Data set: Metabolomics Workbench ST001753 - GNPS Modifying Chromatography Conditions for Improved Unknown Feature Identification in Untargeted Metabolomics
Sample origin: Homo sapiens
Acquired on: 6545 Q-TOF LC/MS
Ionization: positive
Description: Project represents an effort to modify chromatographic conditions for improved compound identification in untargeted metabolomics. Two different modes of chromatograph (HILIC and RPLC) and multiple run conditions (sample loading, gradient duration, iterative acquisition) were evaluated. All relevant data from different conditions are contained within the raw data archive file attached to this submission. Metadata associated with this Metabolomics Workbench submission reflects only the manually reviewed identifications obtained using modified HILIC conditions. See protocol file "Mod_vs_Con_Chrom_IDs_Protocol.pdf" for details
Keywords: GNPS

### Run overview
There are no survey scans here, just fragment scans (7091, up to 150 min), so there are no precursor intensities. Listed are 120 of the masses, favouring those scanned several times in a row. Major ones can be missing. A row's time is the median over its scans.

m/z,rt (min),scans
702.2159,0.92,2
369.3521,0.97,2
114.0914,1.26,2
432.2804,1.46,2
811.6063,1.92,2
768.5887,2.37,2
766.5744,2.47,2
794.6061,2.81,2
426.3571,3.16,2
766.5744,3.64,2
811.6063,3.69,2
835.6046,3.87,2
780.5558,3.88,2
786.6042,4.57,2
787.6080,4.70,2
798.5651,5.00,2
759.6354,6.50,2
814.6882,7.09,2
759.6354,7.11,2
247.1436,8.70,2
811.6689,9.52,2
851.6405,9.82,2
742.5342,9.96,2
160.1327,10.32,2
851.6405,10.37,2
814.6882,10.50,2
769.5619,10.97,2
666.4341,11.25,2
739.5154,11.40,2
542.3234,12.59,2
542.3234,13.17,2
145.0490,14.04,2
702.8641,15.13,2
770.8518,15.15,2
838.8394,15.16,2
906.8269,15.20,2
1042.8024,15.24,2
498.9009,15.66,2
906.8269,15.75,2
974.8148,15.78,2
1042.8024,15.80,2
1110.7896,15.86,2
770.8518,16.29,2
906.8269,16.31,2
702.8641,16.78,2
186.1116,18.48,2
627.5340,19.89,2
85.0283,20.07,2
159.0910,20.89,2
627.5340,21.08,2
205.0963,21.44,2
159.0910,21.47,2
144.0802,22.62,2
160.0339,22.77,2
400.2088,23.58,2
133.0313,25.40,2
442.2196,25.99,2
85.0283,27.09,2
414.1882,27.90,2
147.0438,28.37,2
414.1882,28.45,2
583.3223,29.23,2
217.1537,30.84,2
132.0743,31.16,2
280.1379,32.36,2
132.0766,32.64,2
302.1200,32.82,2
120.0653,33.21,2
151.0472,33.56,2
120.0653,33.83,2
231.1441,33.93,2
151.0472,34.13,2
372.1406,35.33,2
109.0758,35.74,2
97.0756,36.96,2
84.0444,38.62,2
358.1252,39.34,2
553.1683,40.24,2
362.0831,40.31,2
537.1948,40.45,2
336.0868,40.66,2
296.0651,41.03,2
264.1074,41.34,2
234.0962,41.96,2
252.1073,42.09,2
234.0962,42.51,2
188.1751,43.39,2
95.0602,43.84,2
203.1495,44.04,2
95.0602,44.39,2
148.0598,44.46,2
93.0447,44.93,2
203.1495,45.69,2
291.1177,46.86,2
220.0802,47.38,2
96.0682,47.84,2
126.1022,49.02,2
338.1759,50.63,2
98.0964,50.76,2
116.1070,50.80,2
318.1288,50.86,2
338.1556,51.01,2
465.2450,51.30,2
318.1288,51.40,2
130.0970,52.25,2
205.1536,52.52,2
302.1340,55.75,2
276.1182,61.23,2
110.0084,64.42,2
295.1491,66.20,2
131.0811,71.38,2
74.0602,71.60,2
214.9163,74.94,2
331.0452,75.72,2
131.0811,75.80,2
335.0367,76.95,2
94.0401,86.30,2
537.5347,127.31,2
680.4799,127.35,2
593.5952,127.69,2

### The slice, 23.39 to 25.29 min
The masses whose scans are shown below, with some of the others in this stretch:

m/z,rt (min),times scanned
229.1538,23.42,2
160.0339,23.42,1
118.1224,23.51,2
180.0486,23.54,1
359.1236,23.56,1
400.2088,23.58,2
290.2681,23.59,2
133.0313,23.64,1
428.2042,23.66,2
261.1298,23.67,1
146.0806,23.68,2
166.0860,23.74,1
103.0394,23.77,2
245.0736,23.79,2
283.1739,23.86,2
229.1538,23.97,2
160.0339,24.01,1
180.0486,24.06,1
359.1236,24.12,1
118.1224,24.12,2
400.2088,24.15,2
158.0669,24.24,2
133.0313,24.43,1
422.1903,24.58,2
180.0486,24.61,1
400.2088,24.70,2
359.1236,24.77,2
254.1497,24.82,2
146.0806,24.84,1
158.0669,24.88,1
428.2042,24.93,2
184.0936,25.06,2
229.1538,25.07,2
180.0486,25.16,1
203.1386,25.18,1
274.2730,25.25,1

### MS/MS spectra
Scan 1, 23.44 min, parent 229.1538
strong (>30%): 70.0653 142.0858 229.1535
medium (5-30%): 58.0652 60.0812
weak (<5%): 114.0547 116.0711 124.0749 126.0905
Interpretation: Tentatively Tmap, CC(C(=O)N1CCCC1C(=O)[O-])[N+](C)(C)C or a related isomer (C11H21N2O3, [M]+).
Candidates for C11H20N2O3 [M]+, with the chance of each:
- 0.41 Tmap, CC(C(=O)N1CCCC1C(=O)[O-])[N+](C)(C)C
- 0.59 something else
Annotated peaks:
- 58.0652 C3H8N+
- 60.0812 C3H10N+
- 70.0653 C4H8N+
- 114.0547 C5H8NO2+
- 124.0749 C7H10NO+
- 142.0858 C7H12NO2+
- 229.1535 C11H21N2O3+ (precursor)

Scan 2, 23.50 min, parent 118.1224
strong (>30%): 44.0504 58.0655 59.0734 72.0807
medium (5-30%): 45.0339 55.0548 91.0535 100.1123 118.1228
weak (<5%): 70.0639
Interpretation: [M+H]+ of C6H15NO, probably N,N-Diethylethanolamine, CCN(CC)CCO. Likely class: Organonitrogen compounds.
Candidates for C6H15NO [M+H]+, with the chance of each:
- 0.80 N,N-Diethylethanolamine, CCN(CC)CCO
- 0.20 something else
Annotated peaks:
- 44.0504 C2H6N+
- 45.0339 C2H5O+
- 55.0548 C4H7+
- 58.0655 C3H8N+
- 72.0807 C4H10N+
- 100.1123 C6H14N+
- 118.1228 C6H16NO+ (precursor)

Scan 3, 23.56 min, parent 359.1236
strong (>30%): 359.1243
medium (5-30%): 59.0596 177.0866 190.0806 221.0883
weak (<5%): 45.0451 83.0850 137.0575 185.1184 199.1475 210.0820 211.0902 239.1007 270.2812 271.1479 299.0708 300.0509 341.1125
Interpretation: Neutral losses: H2O to 341.1125, C3H9N to 300.0509. By mass alone: 83.0850 C6H11+, 59.0596 C2H7N2+. No formula scored well. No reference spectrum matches.

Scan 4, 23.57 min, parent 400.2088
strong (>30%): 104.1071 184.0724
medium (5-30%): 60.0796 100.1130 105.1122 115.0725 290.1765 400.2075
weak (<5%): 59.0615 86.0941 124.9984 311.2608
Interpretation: A weak lead: LPC 8:0;O, C16H34NO8P, [M+H]+.
Annotated peaks:
- 60.0796 C3H10N+
- 100.1130 C6H14N+
- 104.1071 C5H14NO+
- 184.0724 C5H15NO4P+
- 400.2075 C16H35NO8P+ (precursor)

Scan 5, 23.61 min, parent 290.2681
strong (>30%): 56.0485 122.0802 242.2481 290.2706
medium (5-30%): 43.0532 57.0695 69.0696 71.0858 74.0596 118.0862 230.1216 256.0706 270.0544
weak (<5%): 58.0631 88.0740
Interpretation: C16H36NO3+; most likely C16H35NO3 as [M+H]+. No structure assigned.
Candidates for C16H35NO3 [M+H]+, with the chance of each:
- 0.49 N,N-bis(2-hydroxyethyl)dodecan-1-amine oxide, CCCCCCCCCCCC[N+]([O-])(CCO)CCO
- 0.51 something else
Annotated peaks:
- 43.0532 C3H7+
- 56.0485 C3H6N+
- 57.0695 C4H9+
- 69.0696 C5H9+
- 71.0858 C5H11+
- 74.0596 C3H8NO+
- 118.0862 C5H12NO2+
- 122.0802 C4H12NO3+
- 242.2481 C15H32NO+
- 290.2706 C16H36NO3+ (precursor)

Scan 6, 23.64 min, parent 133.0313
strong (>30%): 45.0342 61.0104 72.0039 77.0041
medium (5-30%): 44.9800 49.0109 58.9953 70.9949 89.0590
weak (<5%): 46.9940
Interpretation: C5H9O2S+; most likely C5H8O2S as [M+H]+. No structure assigned.
Annotated peaks:
- 44.9800 CHS+
- 45.0342 C2H5O+
- 46.9940 CH3S+
- 49.0109 CH5S+
- 58.9953 C2H3S+
- 61.0104 C2H5S+
- 70.9949 C3H3S+
- 89.0590 C4H9O2+

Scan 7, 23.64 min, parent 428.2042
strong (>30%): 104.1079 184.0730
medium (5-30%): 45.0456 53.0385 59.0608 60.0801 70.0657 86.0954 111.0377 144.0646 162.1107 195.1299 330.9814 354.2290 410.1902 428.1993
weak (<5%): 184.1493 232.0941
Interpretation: Lipid LPC 9:1;O2 (C17H34NO9P, [M+H]+); chains and positions are not fixed.
Annotated peaks:
- 53.0385 C4H5+
- 60.0801 C3H10N+
- 70.0657 C4H8N+
- 86.0954 C5H12N+
- 104.1079 C5H14NO+
- 144.0646 C6H10NO3+
- 184.0730 C5H15NO4P+
- 232.0941 C6H19NO6P+
- 428.1993 C17H35NO9P+ (precursor)

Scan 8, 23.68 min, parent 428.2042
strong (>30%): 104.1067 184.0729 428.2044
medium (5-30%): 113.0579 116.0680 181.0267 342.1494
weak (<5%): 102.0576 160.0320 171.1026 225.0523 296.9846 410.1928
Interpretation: Likely the lipid LPC 9:1;O2 (C17H34NO9P, [M+H]+). A better scan would help confirm this.
Annotated peaks:
- 104.1067 C5H14NO+
- 171.1026 C9H15O3+
- 181.0267 C5H10O5P+
- 184.0729 C5H15NO4P+
- 410.1928 C17H33NO8P+
- 428.2044 C17H35NO9P+ (precursor)

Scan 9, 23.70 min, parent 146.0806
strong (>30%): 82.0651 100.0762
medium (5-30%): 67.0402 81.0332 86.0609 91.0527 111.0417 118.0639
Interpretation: C6H12NO3+; most likely C6H11NO3 as [M+H]+. No structure assigned.
Annotated peaks:
- 81.0332 C5H5O+
- 82.0651 C5H8N+
- 86.0609 C4H8NO+
- 100.0762 C5H10NO+

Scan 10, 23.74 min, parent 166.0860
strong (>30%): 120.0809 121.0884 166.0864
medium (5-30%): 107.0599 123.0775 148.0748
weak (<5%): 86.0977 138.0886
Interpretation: C9H12NO2+; most likely C9H11NO2 as [M+H]+. No structure assigned.
Annotated peaks:
- 120.0809 C8H10N+
- 121.0884 C8H11N+•
- 148.0748 C9H10NO+
- 166.0864 C9H12NO2+ (precursor)

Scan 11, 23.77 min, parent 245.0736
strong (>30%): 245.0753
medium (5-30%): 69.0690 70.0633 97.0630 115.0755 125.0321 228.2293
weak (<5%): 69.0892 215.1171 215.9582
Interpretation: Tentative formulas, best first: C7H14N2NaO6+, score 0.12. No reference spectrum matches.

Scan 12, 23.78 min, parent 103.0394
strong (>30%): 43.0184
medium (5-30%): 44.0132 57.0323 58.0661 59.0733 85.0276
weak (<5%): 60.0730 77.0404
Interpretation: Tentatively Acetoacetic acid, CC(=O)CC(=O)O (C4H6O3, [M+H]+).
Candidates for C4H6O3 [M+H]+, with the chance of each:
- 0.61 Acetoacetic acid, CC(=O)CC(=O)O
- 0.39 something else
Annotated peaks:
- 43.0184 C2H3O+
- 57.0323 C3H5O+
- 85.0276 C4H5O2+

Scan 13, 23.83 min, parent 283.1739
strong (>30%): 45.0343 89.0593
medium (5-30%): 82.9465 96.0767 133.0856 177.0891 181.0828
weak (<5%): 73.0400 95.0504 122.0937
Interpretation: Tentatively Hexaethylene glycol, OCCOCCOCCOCCOCCOCCO (C12H26O7, [M+H]+). Another ion of the same compound would help confirm this.
Annotated peaks:
- 45.0343 C2H5O+
- 89.0593 C4H9O2+
- 133.0856 C6H13O3+

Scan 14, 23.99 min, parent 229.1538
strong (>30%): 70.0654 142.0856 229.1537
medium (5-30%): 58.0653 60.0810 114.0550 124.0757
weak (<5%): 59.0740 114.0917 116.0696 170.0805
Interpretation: Tentatively Tmap, CC(C(=O)N1CCCC1C(=O)[O-])[N+](C)(C)C or a related isomer (C11H21N2O3, [M]+).
Candidates for C11H20N2O3 [M]+, with the chance of each:
- 0.41 Tmap, CC(C(=O)N1CCCC1C(=O)[O-])[N+](C)(C)C
- 0.59 something else
Annotated peaks:
- 58.0653 C3H8N+
- 60.0810 C3H10N+
- 70.0654 C4H8N+
- 114.0550 C5H8NO2+
- 114.0917 C6H12NO+
- 124.0757 C7H10NO+
- 142.0856 C7H12NO2+
- 170.0805 C8H12NO3+
- 229.1537 C11H21N2O3+ (precursor)

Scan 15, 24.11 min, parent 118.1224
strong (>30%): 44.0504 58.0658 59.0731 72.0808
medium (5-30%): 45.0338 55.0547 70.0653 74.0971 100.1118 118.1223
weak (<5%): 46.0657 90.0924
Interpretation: [M+H]+ of C6H15NO, probably N,N-Diethylethanolamine, CCN(CC)CCO.
Candidates for C6H15NO [M+H]+, with the chance of each:
- 0.79 N,N-Diethylethanolamine, CCN(CC)CCO
- 0.21 something else
Annotated peaks:
- 44.0504 C2H6N+
- 45.0338 C2H5O+
- 46.0657 C2H8N+
- 55.0547 C4H7+
- 58.0658 C3H8N+
- 70.0653 C4H8N+
- 72.0808 C4H10N+
- 74.0971 C4H12N+
- 100.1118 C6H14N+
- 118.1223 C6H16NO+ (precursor)

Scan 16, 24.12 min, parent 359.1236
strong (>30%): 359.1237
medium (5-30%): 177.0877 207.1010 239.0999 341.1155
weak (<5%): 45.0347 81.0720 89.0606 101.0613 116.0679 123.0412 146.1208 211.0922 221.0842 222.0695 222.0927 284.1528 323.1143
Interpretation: By mass alone: 89.0606 C4H9O2+, 45.0347 C2H5O+. No formula scored well. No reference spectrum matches.

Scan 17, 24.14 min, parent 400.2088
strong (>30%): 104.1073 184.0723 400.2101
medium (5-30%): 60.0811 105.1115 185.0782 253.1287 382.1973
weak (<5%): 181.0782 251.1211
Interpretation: A weak lead: LPC 8:0;O, C16H34NO8P, [M+H]+.
Annotated peaks:
- 60.0811 C3H10N+
- 104.1073 C5H14NO+
- 184.0723 C5H15NO4P+
- 382.1973 C16H33NO7P+
- 400.2101 C16H35NO8P+ (precursor)

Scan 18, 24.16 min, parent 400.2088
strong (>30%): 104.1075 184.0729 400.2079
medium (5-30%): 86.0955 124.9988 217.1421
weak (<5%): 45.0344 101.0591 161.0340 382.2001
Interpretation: A weak lead: LPC 8:0;O, C16H34NO8P, [M+H]+.
Annotated peaks:
- 86.0955 C5H12N+
- 104.1075 C5H14NO+
- 124.9988 C2H6O4P+
- 184.0729 C5H15NO4P+
- 217.1421 C11H21O4+
- 382.2001 C16H33NO7P+
- 400.2079 C16H35NO8P+ (precursor)

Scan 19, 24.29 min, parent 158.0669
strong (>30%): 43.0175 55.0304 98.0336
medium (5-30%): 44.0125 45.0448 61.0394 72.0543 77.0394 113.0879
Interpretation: C4H8N5O2+; most likely C4H7N5O2 as [M+H]+. No structure assigned.
Candidates for C4H7N5O2 [M+H]+, with the chance of each:
- 0.10 NC(=O)NC1N=CNC(=O)N1 (in silico)
- 0.04 NC(=O)NC1NC(=O)N=C1N (in silico)
- 0.03 O=C1NNC2NC(=O)NC2N1 (in silico)
- 0.83 something else
Annotated peaks:
- 44.0125 CH2NO+
- 98.0336 C3H4N3O+

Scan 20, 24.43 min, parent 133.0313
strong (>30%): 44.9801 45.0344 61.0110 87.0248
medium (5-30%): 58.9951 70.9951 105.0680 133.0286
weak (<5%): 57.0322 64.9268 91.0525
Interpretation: C5H9O2S+; most likely C5H8O2S as [M+H]+. No structure assigned.
Candidates for C5H8O2S [M+H]+, with the chance of each:
- 0.23 3-methylsulfanyloxolan-2-one, CSC1CCOC1=O
- 0.77 something else
Annotated peaks:
- 44.9801 CHS+
- 45.0344 C2H5O+
- 57.0322 C3H5O+
- 58.9951 C2H3S+
- 61.0110 C2H5S+
- 70.9951 C3H3S+

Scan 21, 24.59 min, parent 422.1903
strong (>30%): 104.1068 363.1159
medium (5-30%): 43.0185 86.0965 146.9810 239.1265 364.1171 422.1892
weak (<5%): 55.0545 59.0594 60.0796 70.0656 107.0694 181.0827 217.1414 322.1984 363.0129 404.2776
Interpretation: A weak lead: LPC 8:0;O, C16H34NO8P, [M+Na]+.
Annotated peaks:
- 43.0185 C2H3O+
- 60.0796 C3H10N+
- 70.0656 C4H8N+
- 86.0965 C5H12N+
- 104.1068 C5H14NO+
- 146.9810 C2H5NaO4P+
- 363.1159 C13H25NaO8P+
- 422.1892 C16H34NNaO8P+ (precursor)

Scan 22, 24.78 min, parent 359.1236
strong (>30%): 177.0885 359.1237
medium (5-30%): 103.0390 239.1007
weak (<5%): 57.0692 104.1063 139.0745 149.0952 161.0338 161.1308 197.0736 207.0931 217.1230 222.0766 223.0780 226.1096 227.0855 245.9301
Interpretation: By mass alone: 104.1063 C5H14NO+, 103.0390 C4H7O3+, 57.0692 C4H9+. No formula scored well. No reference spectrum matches.

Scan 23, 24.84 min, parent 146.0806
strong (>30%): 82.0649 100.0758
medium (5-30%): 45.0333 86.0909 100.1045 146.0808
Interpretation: C6H12NO3+; most likely C6H11NO3 as [M+H]+. No structure assigned.
Candidates for C6H11NO3 [M+H]+, with the chance of each:
- 0.23 CN1CC(O)CC1C(=O)O
- 0.12 O=C(O)C1CCC(O)CN1
- 0.65 something else
Annotated peaks:
- 45.0333 C2H5O+
- 82.0649 C5H8N+
- 100.0758 C5H10NO+
- 146.0808 C6H12NO3+ (precursor)

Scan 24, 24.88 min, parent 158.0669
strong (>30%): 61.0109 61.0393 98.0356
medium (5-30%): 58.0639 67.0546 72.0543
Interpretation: Best ion formula, uncertain: C4H8N5O2+. This spectrum alone may not be enough to confirm it.
Candidates for C4H7N5O2 [M+H]+, with the chance of each:
- 0.07 NC(=O)NC1N=CNC(=O)N1 (in silico)
- 0.03 NC(=O)NC1NC(=O)N=C1N (in silico)
- 0.90 something else
Annotated peaks:
- 98.0356 C3H4N3O+

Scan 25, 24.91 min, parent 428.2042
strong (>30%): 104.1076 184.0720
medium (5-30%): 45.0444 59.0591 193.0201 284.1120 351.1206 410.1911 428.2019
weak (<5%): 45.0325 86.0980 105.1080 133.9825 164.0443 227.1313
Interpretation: Lipid LPC 9:1;O2 (C17H34NO9P, [M+H]+); chains and positions are not fixed.
Annotated peaks:
- 45.0325 C2H5O+
- 104.1076 C5H14NO+
- 184.0720 C5H15NO4P+
- 351.1206 C14H24O8P+
- 410.1911 C17H33NO8P+
- 428.2019 C17H35NO9P+ (precursor)

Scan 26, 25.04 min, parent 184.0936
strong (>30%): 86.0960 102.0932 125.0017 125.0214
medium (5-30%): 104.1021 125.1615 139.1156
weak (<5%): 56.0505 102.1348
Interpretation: Best ion formula, uncertain: C7H15NNaO3+. This spectrum alone may not be enough to confirm it.

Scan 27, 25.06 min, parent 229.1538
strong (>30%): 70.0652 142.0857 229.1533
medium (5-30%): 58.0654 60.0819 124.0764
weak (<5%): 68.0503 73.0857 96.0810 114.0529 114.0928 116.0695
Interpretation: Tentatively Tmap, CC(C(=O)N1CCCC1C(=O)[O-])[N+](C)(C)C or a related isomer (C11H21N2O3, [M]+).
Candidates for C11H20N2O3 [M]+, with the chance of each:
- 0.41 Tmap, CC(C(=O)N1CCCC1C(=O)[O-])[N+](C)(C)C
- 0.59 something else
Annotated peaks:
- 58.0654 C3H8N+
- 60.0819 C3H10N+
- 68.0503 C4H6N+
- 70.0652 C4H8N+
- 124.0764 C7H10NO+
- 142.0857 C7H12NO2+
- 229.1533 C11H21N2O3+ (precursor)

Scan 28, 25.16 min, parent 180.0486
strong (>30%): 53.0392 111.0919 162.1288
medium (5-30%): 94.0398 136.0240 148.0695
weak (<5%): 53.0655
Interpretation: By mass alone: 53.0392 C4H5+. No formula scored well. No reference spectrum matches.

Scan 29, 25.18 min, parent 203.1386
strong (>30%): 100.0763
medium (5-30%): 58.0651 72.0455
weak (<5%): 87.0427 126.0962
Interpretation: Tentatively N-Acetylisoputreanine, CC(=O)NCCCNCCCC(=O)O (C9H18N2O3, [M+H]+).
Candidates for C9H18N2O3 [M+H]+, with the chance of each:
- 0.67 N-Acetylisoputreanine, CC(=O)NCCCNCCCC(=O)O
- 0.33 something else
Annotated peaks:
- 58.0651 C3H8N+
- 72.0455 C3H6NO+
- 87.0427 C4H7O2+
- 100.0763 C5H10NO+

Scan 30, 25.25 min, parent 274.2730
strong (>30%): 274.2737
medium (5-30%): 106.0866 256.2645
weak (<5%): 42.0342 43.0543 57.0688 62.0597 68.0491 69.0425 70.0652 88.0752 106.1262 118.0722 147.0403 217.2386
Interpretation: Likely Lauryldiethanolamine, CCCCCCCCCCCCN(CCO)CCO or a close isomer (C16H35NO2, [M+H]+).
Annotated peaks:
- 42.0342 C2H4N+
- 43.0543 C3H7+
- 57.0688 C4H9+
- 62.0597 C2H8NO+
- 68.0491 C4H6N+
- 70.0652 C4H8N+
- 88.0752 C4H10NO+
- 106.0866 C4H12NO2+
- 256.2645 C16H34NO+
- 274.2737 C16H36NO2+ (precursor)

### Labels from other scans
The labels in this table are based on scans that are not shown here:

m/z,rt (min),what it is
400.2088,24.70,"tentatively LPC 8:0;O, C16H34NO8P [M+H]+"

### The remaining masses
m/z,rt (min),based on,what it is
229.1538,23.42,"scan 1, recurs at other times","tentatively Tmap or an isomer, C11H21N2O3 [M]+ (perhaps background, or a peak's tail)"
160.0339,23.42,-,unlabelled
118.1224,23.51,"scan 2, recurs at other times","likely N,N-Diethylethanolamine, C6H15NO [M+H]+, usually a lab contaminant (perhaps background, or a peak's tail)"
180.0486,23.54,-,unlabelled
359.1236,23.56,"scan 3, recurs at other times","unlabelled (perhaps background, or a peak's tail)"
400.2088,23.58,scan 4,"tentatively LPC 8:0;O, C16H34NO8P [M+H]+"
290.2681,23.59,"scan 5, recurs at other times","probably C16H35NO3 [M+H]+ (perhaps background, or a peak's tail)"
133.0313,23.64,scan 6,probably C5H8O2S [M+H]+
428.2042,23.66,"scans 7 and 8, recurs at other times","LPC 9:1;O2, C17H34NO9P [M+H]+ (perhaps background, or a peak's tail)"
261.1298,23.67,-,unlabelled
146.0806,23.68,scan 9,probably C6H11NO3 [M+H]+
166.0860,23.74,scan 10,probably C9H11NO2 [M+H]+
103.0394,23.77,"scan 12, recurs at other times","tentatively Acetoacetic acid, C4H6O3 [M+H]+ (perhaps background, or a peak's tail)"
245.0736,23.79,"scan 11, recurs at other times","unlabelled (perhaps background, or a peak's tail)"
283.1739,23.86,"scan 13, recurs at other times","tentatively Hexaethylene glycol, C12H26O7 [M+H]+, usually a lab contaminant (perhaps background, or a peak's tail)"
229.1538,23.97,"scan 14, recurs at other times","tentatively Tmap or an isomer, C11H21N2O3 [M]+ (perhaps background, or a peak's tail)"
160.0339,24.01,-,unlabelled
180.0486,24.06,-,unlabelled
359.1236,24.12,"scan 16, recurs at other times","unlabelled (perhaps background, or a peak's tail)"
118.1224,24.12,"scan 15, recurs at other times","likely N,N-Diethylethanolamine, C6H15NO [M+H]+, usually a lab contaminant (perhaps background, or a peak's tail)"
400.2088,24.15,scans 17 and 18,"tentatively LPC 8:0;O, C16H34NO8P [M+H]+"
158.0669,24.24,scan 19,probably C4H7N5O2 [M+H]+
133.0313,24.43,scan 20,probably C5H8O2S [M+H]+
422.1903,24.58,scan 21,"tentatively LPC 8:0;O, C16H34NO8P [M+Na]+"
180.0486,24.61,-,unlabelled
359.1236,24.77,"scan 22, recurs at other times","unlabelled (perhaps background, or a peak's tail)"
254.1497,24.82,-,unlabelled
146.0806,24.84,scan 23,probably C6H11NO3 [M+H]+
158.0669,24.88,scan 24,tentatively C4H8N5O2+
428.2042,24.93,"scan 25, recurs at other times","LPC 9:1;O2, C17H34NO9P [M+H]+ (perhaps background, or a peak's tail)"
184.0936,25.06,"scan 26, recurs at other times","tentatively C7H15NNaO3+ (perhaps background, or a peak's tail)"
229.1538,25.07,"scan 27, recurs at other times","tentatively Tmap or an isomer, C11H21N2O3 [M]+ (perhaps background, or a peak's tail)"
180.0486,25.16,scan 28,unlabelled
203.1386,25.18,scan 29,"tentatively N-Acetylisoputreanine, C9H18N2O3 [M+H]+"
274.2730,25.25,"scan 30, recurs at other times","likely Lauryldiethanolamine or an isomer, C16H35NO2 [M+H]+, usually a lab contaminant (perhaps background, or a peak's tail)"